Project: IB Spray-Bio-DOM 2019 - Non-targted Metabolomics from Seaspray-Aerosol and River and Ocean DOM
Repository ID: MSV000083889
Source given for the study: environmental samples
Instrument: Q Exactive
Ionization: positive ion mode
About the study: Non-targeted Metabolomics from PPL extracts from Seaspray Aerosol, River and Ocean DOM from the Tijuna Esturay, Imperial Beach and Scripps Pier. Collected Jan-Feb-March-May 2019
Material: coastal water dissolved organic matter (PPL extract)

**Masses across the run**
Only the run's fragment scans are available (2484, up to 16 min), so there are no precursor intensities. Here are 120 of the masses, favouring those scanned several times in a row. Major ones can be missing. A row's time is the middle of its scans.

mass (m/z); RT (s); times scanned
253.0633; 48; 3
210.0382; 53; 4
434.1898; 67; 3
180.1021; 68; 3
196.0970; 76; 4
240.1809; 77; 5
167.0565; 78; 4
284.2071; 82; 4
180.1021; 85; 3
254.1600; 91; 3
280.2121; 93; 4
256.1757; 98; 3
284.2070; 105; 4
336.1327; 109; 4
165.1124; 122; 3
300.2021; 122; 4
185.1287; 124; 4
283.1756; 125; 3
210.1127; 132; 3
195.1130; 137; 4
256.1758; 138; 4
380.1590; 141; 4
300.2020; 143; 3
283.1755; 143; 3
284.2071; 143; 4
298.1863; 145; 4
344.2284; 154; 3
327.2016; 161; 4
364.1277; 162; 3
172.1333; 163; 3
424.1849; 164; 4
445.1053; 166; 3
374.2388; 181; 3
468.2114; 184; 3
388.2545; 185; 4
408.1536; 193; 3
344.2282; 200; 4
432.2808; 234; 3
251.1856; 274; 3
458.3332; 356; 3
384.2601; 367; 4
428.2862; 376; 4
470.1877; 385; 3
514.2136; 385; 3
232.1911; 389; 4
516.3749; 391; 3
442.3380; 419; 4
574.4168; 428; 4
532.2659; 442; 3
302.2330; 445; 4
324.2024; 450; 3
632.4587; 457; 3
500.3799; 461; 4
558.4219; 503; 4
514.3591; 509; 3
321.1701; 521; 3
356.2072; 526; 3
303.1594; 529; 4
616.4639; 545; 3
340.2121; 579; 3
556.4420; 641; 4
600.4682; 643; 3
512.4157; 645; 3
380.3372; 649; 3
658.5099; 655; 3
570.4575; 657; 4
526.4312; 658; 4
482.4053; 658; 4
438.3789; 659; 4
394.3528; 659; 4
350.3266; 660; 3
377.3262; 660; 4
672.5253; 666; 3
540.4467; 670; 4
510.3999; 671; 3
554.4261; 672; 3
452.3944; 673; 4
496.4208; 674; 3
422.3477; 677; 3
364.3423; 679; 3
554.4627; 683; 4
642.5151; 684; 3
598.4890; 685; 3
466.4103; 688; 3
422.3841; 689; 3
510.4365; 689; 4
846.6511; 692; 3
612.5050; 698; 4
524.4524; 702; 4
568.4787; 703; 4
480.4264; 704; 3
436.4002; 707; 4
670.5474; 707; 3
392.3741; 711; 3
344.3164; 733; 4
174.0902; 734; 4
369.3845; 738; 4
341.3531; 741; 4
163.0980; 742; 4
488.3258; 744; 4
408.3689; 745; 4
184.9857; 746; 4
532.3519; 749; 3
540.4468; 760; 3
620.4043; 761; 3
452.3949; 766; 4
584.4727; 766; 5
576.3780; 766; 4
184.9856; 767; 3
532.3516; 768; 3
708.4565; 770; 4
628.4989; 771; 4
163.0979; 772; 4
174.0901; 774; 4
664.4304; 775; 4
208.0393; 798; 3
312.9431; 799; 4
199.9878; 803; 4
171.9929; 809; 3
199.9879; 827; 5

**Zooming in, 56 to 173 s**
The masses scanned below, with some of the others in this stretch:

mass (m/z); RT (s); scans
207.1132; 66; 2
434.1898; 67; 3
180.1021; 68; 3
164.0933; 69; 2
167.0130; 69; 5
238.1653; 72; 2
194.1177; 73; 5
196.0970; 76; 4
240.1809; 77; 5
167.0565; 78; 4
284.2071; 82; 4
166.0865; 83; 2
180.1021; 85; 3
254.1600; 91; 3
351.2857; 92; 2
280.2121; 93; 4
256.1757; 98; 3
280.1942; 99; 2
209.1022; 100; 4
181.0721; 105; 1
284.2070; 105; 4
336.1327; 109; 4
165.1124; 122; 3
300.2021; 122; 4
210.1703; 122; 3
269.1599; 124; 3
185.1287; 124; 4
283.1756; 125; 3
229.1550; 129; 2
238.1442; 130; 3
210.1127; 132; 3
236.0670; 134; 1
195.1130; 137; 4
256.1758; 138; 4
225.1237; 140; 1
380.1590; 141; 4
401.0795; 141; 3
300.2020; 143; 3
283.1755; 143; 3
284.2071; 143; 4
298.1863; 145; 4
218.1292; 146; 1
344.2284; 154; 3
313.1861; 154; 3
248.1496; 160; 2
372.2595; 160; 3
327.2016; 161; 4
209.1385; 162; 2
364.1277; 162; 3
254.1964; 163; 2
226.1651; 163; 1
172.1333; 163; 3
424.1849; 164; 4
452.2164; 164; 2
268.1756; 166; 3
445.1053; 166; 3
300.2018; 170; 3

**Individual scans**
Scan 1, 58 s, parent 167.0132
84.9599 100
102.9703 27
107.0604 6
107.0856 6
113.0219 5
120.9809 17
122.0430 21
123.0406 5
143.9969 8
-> Likely inorganic or metal-containing ion.

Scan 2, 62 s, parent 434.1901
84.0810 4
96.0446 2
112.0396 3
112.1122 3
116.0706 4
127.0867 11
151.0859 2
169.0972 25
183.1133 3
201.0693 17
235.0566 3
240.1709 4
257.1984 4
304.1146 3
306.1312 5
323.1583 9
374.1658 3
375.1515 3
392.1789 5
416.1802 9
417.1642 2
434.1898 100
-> C17H32N5O4S2+; most likely C17H31N5O4S2 as [M+H]+. No structure assigned.
Annotated peaks: 434.1898 C17H32N5O4S2+ (precursor); 417.1642 C17H29N4O4S2+ (NH3 lost); 416.1802 C17H30N5O3S2+ (H2O lost); 392.1789 C15H30N5O3S2+ (C2H2O lost); 375.1515 C15H27N4O3S2+ (C2H5NO lost); 323.1583 C12H27N4O2S2+; 306.1312 C12H24N3O2S2+; 304.1146 C12H22N3O2S2+; 257.1984 C12H25N4O2+; 240.1709 C12H22N3O2+; 235.0566 C8H15N2O2S2+; 183.1133 C9H15N2O2+; 169.0972 C8H13N2O2+; 151.0859 C8H11N2O+; 127.0867 C6H11N2O+; 116.0706 C5H10NO2+; 112.1122 C7H14N+; 112.0396 C5H6NO2+; 96.0446 C5H6NO+; 84.0810 C5H10N+

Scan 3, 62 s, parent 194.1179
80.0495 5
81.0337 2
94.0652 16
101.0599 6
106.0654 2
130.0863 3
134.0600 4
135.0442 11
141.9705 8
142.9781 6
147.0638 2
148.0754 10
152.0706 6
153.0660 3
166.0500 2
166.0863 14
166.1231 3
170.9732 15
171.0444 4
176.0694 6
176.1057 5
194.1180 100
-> C11H16NO2+; most likely C11H15NO2 as [M+H]+. No structure assigned.
Annotated peaks: 194.1180 C11H16NO2+ (precursor); 166.1231 C10H16NO+ (CO lost); 166.0863 C9H12NO2+ (C2H4 lost); 152.0706 C8H10NO2+ (C3H6 lost); 148.0754 C9H10NO+ (C2H6O lost); 135.0442 C8H7O2+ (C3H9N lost); 134.0600 C8H8NO+ (C3H8O lost); 130.0863 C6H12NO2+ (C5H4 lost); 106.0654 C7H8N+ (C4H8O2 lost); 101.0599 C5H9O2+ (C6H7N lost); 94.0652 C6H8N+; 81.0337 C5H5O+; 80.0495 C5H6N+

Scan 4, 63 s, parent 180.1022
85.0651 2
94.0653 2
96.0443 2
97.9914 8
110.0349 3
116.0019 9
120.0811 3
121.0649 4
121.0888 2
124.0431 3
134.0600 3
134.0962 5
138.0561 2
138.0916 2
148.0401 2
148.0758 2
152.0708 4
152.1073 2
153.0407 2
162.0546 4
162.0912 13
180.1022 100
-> C10H14NO2+; most likely C10H13NO2 as [M+H]+. No structure assigned.
Ranked candidates for C10H13NO2 [M+H]+: fusaric acid, CCCCc1ccc(C(=O)O)nc1: 19%; 3-(5-ethyl-2-pyridinyl)propanoic acid, CCc1ccc(CCC(=O)O)nc1: 4%; not listed: 77%
Annotated peaks: 180.1022 C10H14NO2+ (precursor); 162.0912 C10H12NO+ (H2O lost); 152.1073 C9H14NO+ (CO lost); 152.0708 C8H10NO2+ (C2H4 lost); 148.0758 C9H10NO+ (CH4O lost); 138.0916 C8H12NO+ (C2H2O lost); 138.0561 C7H8NO2+ (C3H6 lost); 134.0962 C9H12N+ (CH2O2 lost); 134.0600 C8H8NO+ (C2H6O lost); 121.0888 C8H11N+•; 121.0649 C8H9O+ (C2H5NO lost); 120.0811 C8H10N+ (C2H4O2 lost); 96.0443 C5H6NO+ (C5H8O lost); 94.0653 C6H8N+ (C4H6O2 lost); 85.0651 C5H9O+ (C5H5NO lost)

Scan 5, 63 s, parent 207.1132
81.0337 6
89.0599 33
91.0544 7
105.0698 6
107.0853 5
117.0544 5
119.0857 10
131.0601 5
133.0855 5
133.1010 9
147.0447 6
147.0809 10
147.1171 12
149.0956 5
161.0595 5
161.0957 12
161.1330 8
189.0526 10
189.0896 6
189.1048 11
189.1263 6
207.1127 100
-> C11H15N2O2+; most likely C11H14N2O2 as [M+H]+. No structure assigned.
Annotated peaks: 207.1127 C11H15N2O2+ (precursor); 161.0595 C10H9O2+ (CH6N2 lost); 149.0956 C10H13O+ (CH2N2O lost); 147.0809 C10H11O+ (CH4N2O lost); 147.0447 C9H7O2+ (C2H8N2 lost); 131.0601 C8H7N2+ (C3H8O2 lost); 119.0857 C9H11+ (C2H4N2O2 lost); 107.0853 C8H11+; 105.0698 C8H9+; 91.0544 C7H7+; 81.0337 C5H5O+

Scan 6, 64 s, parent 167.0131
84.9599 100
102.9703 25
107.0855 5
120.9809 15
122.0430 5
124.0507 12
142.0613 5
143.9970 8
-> Likely inorganic or metal-containing ion. A better scan would help confirm this.

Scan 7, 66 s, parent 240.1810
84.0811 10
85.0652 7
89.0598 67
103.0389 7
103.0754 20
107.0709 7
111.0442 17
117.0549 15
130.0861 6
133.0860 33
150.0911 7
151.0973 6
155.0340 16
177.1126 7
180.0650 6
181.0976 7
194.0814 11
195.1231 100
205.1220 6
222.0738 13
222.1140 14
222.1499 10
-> C10H26NO5+; most likely C10H22O5 as [M+NH4]+. No structure assigned. Class: Organooxygen compounds.
Ranked candidates for C10H22O5 [M+NH4]+: 3,6,9,12-Tetraoxatetradecan-1-ol, CCOCCOCCOCCOCCO: 43%; not listed: 57%
Annotated peaks: 195.1231 C8H19O5+ (C2H7N lost); 177.1126 C8H17O4+; 151.0973 C6H15O4+ (C4H11NO lost); 117.0549 C5H9O3+; 111.0442 C6H7O2+; 107.0709 C4H11O3+; 103.0754 C5H11O2+; 103.0389 C4H7O3+; 89.0598 C4H9O2+; 85.0652 C5H9O+

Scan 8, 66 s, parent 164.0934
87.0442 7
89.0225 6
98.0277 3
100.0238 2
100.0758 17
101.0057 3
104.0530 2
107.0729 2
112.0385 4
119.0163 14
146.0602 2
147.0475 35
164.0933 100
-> C7H10N5+; most likely C7H9N5 as [M+H]+. No structure assigned.

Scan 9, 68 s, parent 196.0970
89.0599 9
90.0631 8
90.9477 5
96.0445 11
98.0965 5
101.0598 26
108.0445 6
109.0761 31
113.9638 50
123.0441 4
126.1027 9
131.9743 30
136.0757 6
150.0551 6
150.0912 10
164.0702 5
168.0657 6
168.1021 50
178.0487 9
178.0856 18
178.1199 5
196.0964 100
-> Ion formula probably C10H14NO3+.

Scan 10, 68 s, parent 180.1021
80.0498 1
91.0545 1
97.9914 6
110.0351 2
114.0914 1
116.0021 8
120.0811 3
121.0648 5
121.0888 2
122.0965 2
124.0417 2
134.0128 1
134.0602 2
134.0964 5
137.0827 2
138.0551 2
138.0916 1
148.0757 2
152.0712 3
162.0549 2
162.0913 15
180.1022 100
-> C10H14NO2+; most likely C10H13NO2 as [M+H]+. No structure assigned.
Ranked candidates for C10H13NO2 [M+H]+: fusaric acid, CCCCc1ccc(C(=O)O)nc1: 19%; 3-(5-ethyl-2-pyridinyl)propanoic acid, CCc1ccc(CCC(=O)O)nc1: 4%; not listed: 77%
Annotated peaks: 180.1022 C10H14NO2+ (precursor); 162.0913 C10H12NO+ (H2O lost); 152.0712 C8H10NO2+ (C2H4 lost); 148.0757 C9H10NO+ (CH4O lost); 138.0916 C8H12NO+ (C2H2O lost); 138.0551 C7H8NO2+ (C3H6 lost); 137.0827 C8H11NO+•; 134.0964 C9H12N+ (CH2O2 lost); 134.0602 C8H8NO+ (C2H6O lost); 122.0965 C8H12N+ (C2H2O2 lost); 121.0888 C8H11N+•; 121.0648 C8H9O+ (C2H5NO lost); 120.0811 C8H10N+ (C2H4O2 lost); 114.0914 C6H12NO+ (C4H2O lost); 91.0545 C7H7+ (C3H7NO2 lost); 80.0498 C5H6N+

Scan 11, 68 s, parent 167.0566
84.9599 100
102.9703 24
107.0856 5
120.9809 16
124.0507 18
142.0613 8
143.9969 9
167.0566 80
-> Ion formula probably C6H7N4O2+. Some main peaks are unassigned, so the spectrum may be mixed.

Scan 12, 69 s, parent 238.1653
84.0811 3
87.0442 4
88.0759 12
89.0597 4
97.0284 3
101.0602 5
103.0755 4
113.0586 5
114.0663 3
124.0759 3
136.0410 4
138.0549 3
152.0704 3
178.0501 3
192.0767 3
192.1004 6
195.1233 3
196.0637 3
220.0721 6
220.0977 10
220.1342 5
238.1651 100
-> Ion formula probably C10H24NO5+. A better scan would help confirm this.

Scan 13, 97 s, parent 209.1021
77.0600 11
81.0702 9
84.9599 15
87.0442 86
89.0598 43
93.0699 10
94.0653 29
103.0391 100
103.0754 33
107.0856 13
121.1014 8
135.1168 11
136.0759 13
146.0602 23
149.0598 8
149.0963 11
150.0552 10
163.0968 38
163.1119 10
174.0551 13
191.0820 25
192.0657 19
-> Composition C8H17O6+; not identified further.
Annotated peaks: 163.0968 C7H15O4+ (CH2O2 lost); 103.0754 C5H11O2+; 103.0391 C4H7O3+; 93.0699 C7H9+; 89.0598 C4H9O2+; 87.0442 C4H7O2+; 81.0702 C6H9+; 77.0600 C3H9O2+

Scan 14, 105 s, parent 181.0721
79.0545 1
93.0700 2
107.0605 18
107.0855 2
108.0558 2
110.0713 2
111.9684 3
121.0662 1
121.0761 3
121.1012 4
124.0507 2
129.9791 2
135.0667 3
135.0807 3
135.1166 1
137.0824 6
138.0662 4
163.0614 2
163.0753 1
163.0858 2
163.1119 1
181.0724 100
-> C7H9N4O2+; most likely C7H8N4O2 as [M+H]+. No structure assigned.
Annotated peaks: 181.0724 C7H9N4O2+ (precursor); 163.0614 C7H7N4O+ (H2O lost); 138.0662 C6H8N3O+ (HNCO lost); 137.0824 C6H9N4+ (CO2 lost); 135.0667 C6H7N4+ (CH2O2 lost); 124.0507 C5H6N3O+ (C2H3NO lost); 110.0713 C5H8N3+ (C2HNO2 lost); 108.0558 C5H6N3+ (C2H3NO2 lost); 107.0605 C6H7N2+ (CH2N2O2 lost)

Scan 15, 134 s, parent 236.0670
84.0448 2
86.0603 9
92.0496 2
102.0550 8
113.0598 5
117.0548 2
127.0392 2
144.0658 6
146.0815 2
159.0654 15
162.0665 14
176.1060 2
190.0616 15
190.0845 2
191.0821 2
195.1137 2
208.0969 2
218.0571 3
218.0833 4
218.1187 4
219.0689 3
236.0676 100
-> Ion formula probably C10H10N3O4+. The call may need more than this one scan.

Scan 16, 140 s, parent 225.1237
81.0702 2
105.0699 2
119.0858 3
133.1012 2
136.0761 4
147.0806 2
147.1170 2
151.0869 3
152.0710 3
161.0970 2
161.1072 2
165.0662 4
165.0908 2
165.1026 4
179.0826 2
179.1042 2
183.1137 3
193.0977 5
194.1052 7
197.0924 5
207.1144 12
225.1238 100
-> C11H17N2O3+; most likely C11H16N2O3 as [M+H]+. No structure assigned.
Ranked candidates for C11H16N2O3 [M+H]+: Nifenalol, CC(C)NCC(O)c1ccc([N+](=O)[O-])cc1: 32%; CON1C2C3CCCCN3C(=O)C21C(C)=O: 3%; not listed: 65%
Annotated peaks: 225.1238 C11H17N2O3+ (precursor); 197.0924 C9H13N2O3+ (C2H4 lost); 194.1052 C10H14N2O2+•; 193.0977 C10H13N2O2+ (CH4O lost); 183.1137 C9H15N2O2+ (C2H2O lost); 179.0826 C9H11N2O2+ (C2H6O lost); 165.1026 C9H13N2O+ (C2H4O2 lost); 165.0908 C10H13O2+ (CH4N2O lost); 165.0662 C8H9N2O2+ (C3H8O lost); 161.1072 C10H13N2+ (CH2O2 + H2O lost); 152.0710 C8H10NO2+ (C3H7NO lost); 151.0869 C8H11N2O+ (C3H6O2 lost); 147.0806 C10H11O+ (CH6N2O2 lost); 136.0761 C8H10NO+ (C3H7NO2 lost); 119.0858 C9H11+; 105.0699 C8H9+; 81.0702 C6H9+

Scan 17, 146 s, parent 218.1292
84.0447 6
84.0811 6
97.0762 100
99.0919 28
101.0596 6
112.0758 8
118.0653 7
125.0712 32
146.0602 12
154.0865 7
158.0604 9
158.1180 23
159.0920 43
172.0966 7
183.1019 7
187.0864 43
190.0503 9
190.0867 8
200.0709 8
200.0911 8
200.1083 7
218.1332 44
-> [M+H]+ of C12H15N3O; best candidate, uncertain: Noramidopyrine, CNc1c(C)n(C)n(-c2ccccc2)c1=O. Class: Azoles.
Ranked candidates for C12H15N3O [M+H]+: Noramidopyrine, CNc1c(C)n(C)n(-c2ccccc2)c1=O: 62%; not listed: 38%
Annotated peaks: 187.0864 C11H11N2O+ (CH5N lost); 159.0920 C10H11N2+ (C2H5NO lost); 158.0604 C10H8NO+ (C2H8N2 lost); 146.0602 C9H8NO+ (C3H8N2 lost); 125.0712 C6H9N2O+ (C6H7N lost); 118.0653 C8H8N+; 112.0758 C6H10NO+; 99.0919 C5H11N2+; 97.0762 C5H9N2+; 84.0811 C5H10N+; 84.0447 C4H6NO+

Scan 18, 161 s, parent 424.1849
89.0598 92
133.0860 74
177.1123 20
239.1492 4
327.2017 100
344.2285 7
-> [M+NH4]+ of C14H30O11S; best candidate, uncertain: O=S(=O)(O)OCCOCCOCCOCCOCCOCCOCCO. Class: Organic sulfuric acids and derivatives.
Ranked candidates for C14H30O11S [M+NH4]+: O=S(=O)(O)OCCOCCOCCOCCOCCOCCOCCO: 69%; not listed: 31%
Annotated peaks: 327.2017 C14H31O8+ (H3NO3S lost); 239.1492 C10H23O6+; 177.1123 C8H17O4+; 89.0598 C4H9O2+

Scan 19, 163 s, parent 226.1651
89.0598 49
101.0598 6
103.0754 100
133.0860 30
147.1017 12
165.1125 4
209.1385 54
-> Likely COCCOCCOCCOCCO (C9H20O5, [M+NH4]+). Class: Organooxygen compounds.
Ranked candidates for C9H20O5 [M+NH4]+: COCCOCCOCCOCCO: 80%; not listed: 20%
Annotated peaks: 209.1385 C9H21O5+ (NH3 lost); 165.1125 C7H17O4+ (C2H7NO lost); 147.1017 C7H15O3+ (*CCOCCOCCOC); 103.0754 C5H11O2+ (*CCOCCOC); 101.0598 C5H9O2+; 89.0598 C4H9O2+

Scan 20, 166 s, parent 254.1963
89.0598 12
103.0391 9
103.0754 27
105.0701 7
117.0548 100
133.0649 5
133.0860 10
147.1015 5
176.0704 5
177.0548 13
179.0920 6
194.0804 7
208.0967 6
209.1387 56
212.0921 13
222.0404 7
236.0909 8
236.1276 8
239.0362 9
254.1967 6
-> Ion formula probably C11H28NO5+.
Annotated peaks: 254.1967 C11H28NO5+ (precursor); 209.1387 C9H21O5+ (C2H7N lost); 117.0548 C5H9O3+; 105.0701 C8H9+; 103.0754 C5H11O2+; 103.0391 C4H7O3+; 89.0598 C4H9O2+

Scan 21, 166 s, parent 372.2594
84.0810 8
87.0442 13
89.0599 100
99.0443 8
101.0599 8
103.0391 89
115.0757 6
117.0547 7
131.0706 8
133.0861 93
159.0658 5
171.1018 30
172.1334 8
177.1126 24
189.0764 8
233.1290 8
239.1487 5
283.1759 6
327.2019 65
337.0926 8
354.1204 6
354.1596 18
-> Ion formula probably C16H38NO8+.
Annotated peaks: 327.2019 C14H31O8+ (C2H7N lost); 283.1759 C12H27O7+ (C4H11NO lost); 239.1487 C10H23O6+; 189.0764 C8H13O5+; 177.1126 C8H17O4+; 172.1334 C9H18NO2+; 171.1018 C9H15O3+; 159.0658 C7H11O4+; 131.0706 C6H11O3+; 117.0547 C5H9O3+; 115.0757 C6H11O2+; 103.0391 C4H7O3+; 101.0599 C5H9O2+; 99.0443 C5H7O2+; 89.0599 C4H9O2+; 87.0442 C4H7O2+

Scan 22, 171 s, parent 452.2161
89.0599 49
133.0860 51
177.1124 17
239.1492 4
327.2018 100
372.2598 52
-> Losses from the precursor: SO3 to 372.2598. Small ions: 89.0599 C4H9O2+. Commonly read as 89.0599 (polyethylene glycol unit), though other structures fit.

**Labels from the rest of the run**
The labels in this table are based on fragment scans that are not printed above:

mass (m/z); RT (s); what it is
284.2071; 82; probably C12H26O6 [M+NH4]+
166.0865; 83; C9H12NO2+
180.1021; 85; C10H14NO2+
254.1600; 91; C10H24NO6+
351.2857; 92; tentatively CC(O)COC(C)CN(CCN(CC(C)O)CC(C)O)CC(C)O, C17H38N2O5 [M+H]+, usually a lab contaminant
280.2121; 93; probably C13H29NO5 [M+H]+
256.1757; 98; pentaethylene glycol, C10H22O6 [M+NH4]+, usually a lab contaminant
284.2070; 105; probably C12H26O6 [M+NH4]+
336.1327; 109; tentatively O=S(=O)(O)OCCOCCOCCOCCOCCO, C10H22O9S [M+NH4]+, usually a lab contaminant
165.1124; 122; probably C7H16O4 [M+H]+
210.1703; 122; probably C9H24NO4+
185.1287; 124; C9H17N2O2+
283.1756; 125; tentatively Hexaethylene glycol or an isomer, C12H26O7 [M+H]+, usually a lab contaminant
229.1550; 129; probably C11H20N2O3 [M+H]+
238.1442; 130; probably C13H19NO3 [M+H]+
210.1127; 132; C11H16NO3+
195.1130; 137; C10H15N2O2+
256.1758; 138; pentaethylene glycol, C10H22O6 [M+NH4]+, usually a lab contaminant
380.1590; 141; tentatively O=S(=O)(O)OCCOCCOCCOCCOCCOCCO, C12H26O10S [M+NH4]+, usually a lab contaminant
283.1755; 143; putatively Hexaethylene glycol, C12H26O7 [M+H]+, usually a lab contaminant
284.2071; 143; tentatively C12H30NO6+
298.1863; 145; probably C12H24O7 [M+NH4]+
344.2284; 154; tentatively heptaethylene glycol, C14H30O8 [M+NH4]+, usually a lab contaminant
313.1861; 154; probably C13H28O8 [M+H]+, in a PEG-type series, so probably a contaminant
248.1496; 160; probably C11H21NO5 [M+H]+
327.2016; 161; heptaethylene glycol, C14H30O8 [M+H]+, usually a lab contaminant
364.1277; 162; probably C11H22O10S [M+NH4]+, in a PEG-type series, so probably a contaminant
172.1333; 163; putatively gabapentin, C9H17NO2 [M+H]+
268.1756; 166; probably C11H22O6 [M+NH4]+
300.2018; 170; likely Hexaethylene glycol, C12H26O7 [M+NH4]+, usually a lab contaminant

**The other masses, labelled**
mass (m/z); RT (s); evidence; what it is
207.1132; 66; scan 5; probably C11H14N2O2 [M+H]+
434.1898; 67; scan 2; probably C17H31N5O4S2 [M+H]+
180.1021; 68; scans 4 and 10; probably C10H13NO2 [M+H]+
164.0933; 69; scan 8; probably C7H9N5 [M+H]+
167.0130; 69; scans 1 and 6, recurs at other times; probably an inorganic or metal-containing ion (perhaps background, or a peak's tail)
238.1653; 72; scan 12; tentatively C10H24NO5+
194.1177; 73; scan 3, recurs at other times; probably C11H15NO2 [M+H]+ (perhaps background, or a peak's tail)
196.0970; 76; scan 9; tentatively C10H14NO3+
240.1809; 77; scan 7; probably C10H22O5 [M+NH4]+
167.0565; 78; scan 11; tentatively C6H7N4O2+ (the spectrum may be mixed)
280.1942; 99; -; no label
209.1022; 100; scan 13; C8H17O6+
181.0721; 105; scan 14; probably C7H8N4O2 [M+H]+
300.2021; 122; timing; probably [M+NH4]+ of the molecule that gives 283.1756 (tentatively Hexaethylene glycol or an isomer), usually a lab contaminant
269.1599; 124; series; likely an ethoxylated polymer, one of a series with steps of C2H4O
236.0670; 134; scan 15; tentatively C10H10N3O4+
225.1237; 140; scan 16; probably C11H16N2O3 [M+H]+
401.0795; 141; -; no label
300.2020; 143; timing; probably [M+NH4]+ of the molecule that gives 283.1755 (putatively Hexaethylene glycol), usually a lab contaminant
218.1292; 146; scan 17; tentatively Noramidopyrine, C12H15N3O [M+H]+
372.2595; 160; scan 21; tentatively C16H38NO8+, in a PEG-type series, so probably a contaminant
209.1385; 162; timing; probably [M+H]+ of the molecule that gives 226.1651 (likely COCCOCCOCCOCCO), usually a lab contaminant
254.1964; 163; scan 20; tentatively C11H28NO5+
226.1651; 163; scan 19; likely COCCOCCOCCOCCO, C9H20O5 [M+NH4]+, usually a lab contaminant
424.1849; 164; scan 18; tentatively O=S(=O)(O)OCCOCCOCCOCCOCCOCCOCCO, C14H30O11S [M+NH4]+, usually a lab contaminant
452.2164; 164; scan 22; no label
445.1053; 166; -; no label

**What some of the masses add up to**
- At 125 s, 2 masses probably come from one molecule, tentatively Hexaethylene glycol or an isomer (C12H26O7), usually a lab contaminant: 283.1756 [M+H]+ and 300.2021 [M+NH4]+.
- At 143 s, 2 masses probably come from one molecule, putatively Hexaethylene glycol (C12H26O7), usually a lab contaminant: 283.1755 [M+H]+ and 300.2020 [M+NH4]+.
- At 163 s, 2 masses probably come from one molecule, likely COCCOCCOCCOCCO (C9H20O5), usually a lab contaminant: 226.1651 [M+NH4]+ and 209.1385 [M+H]+.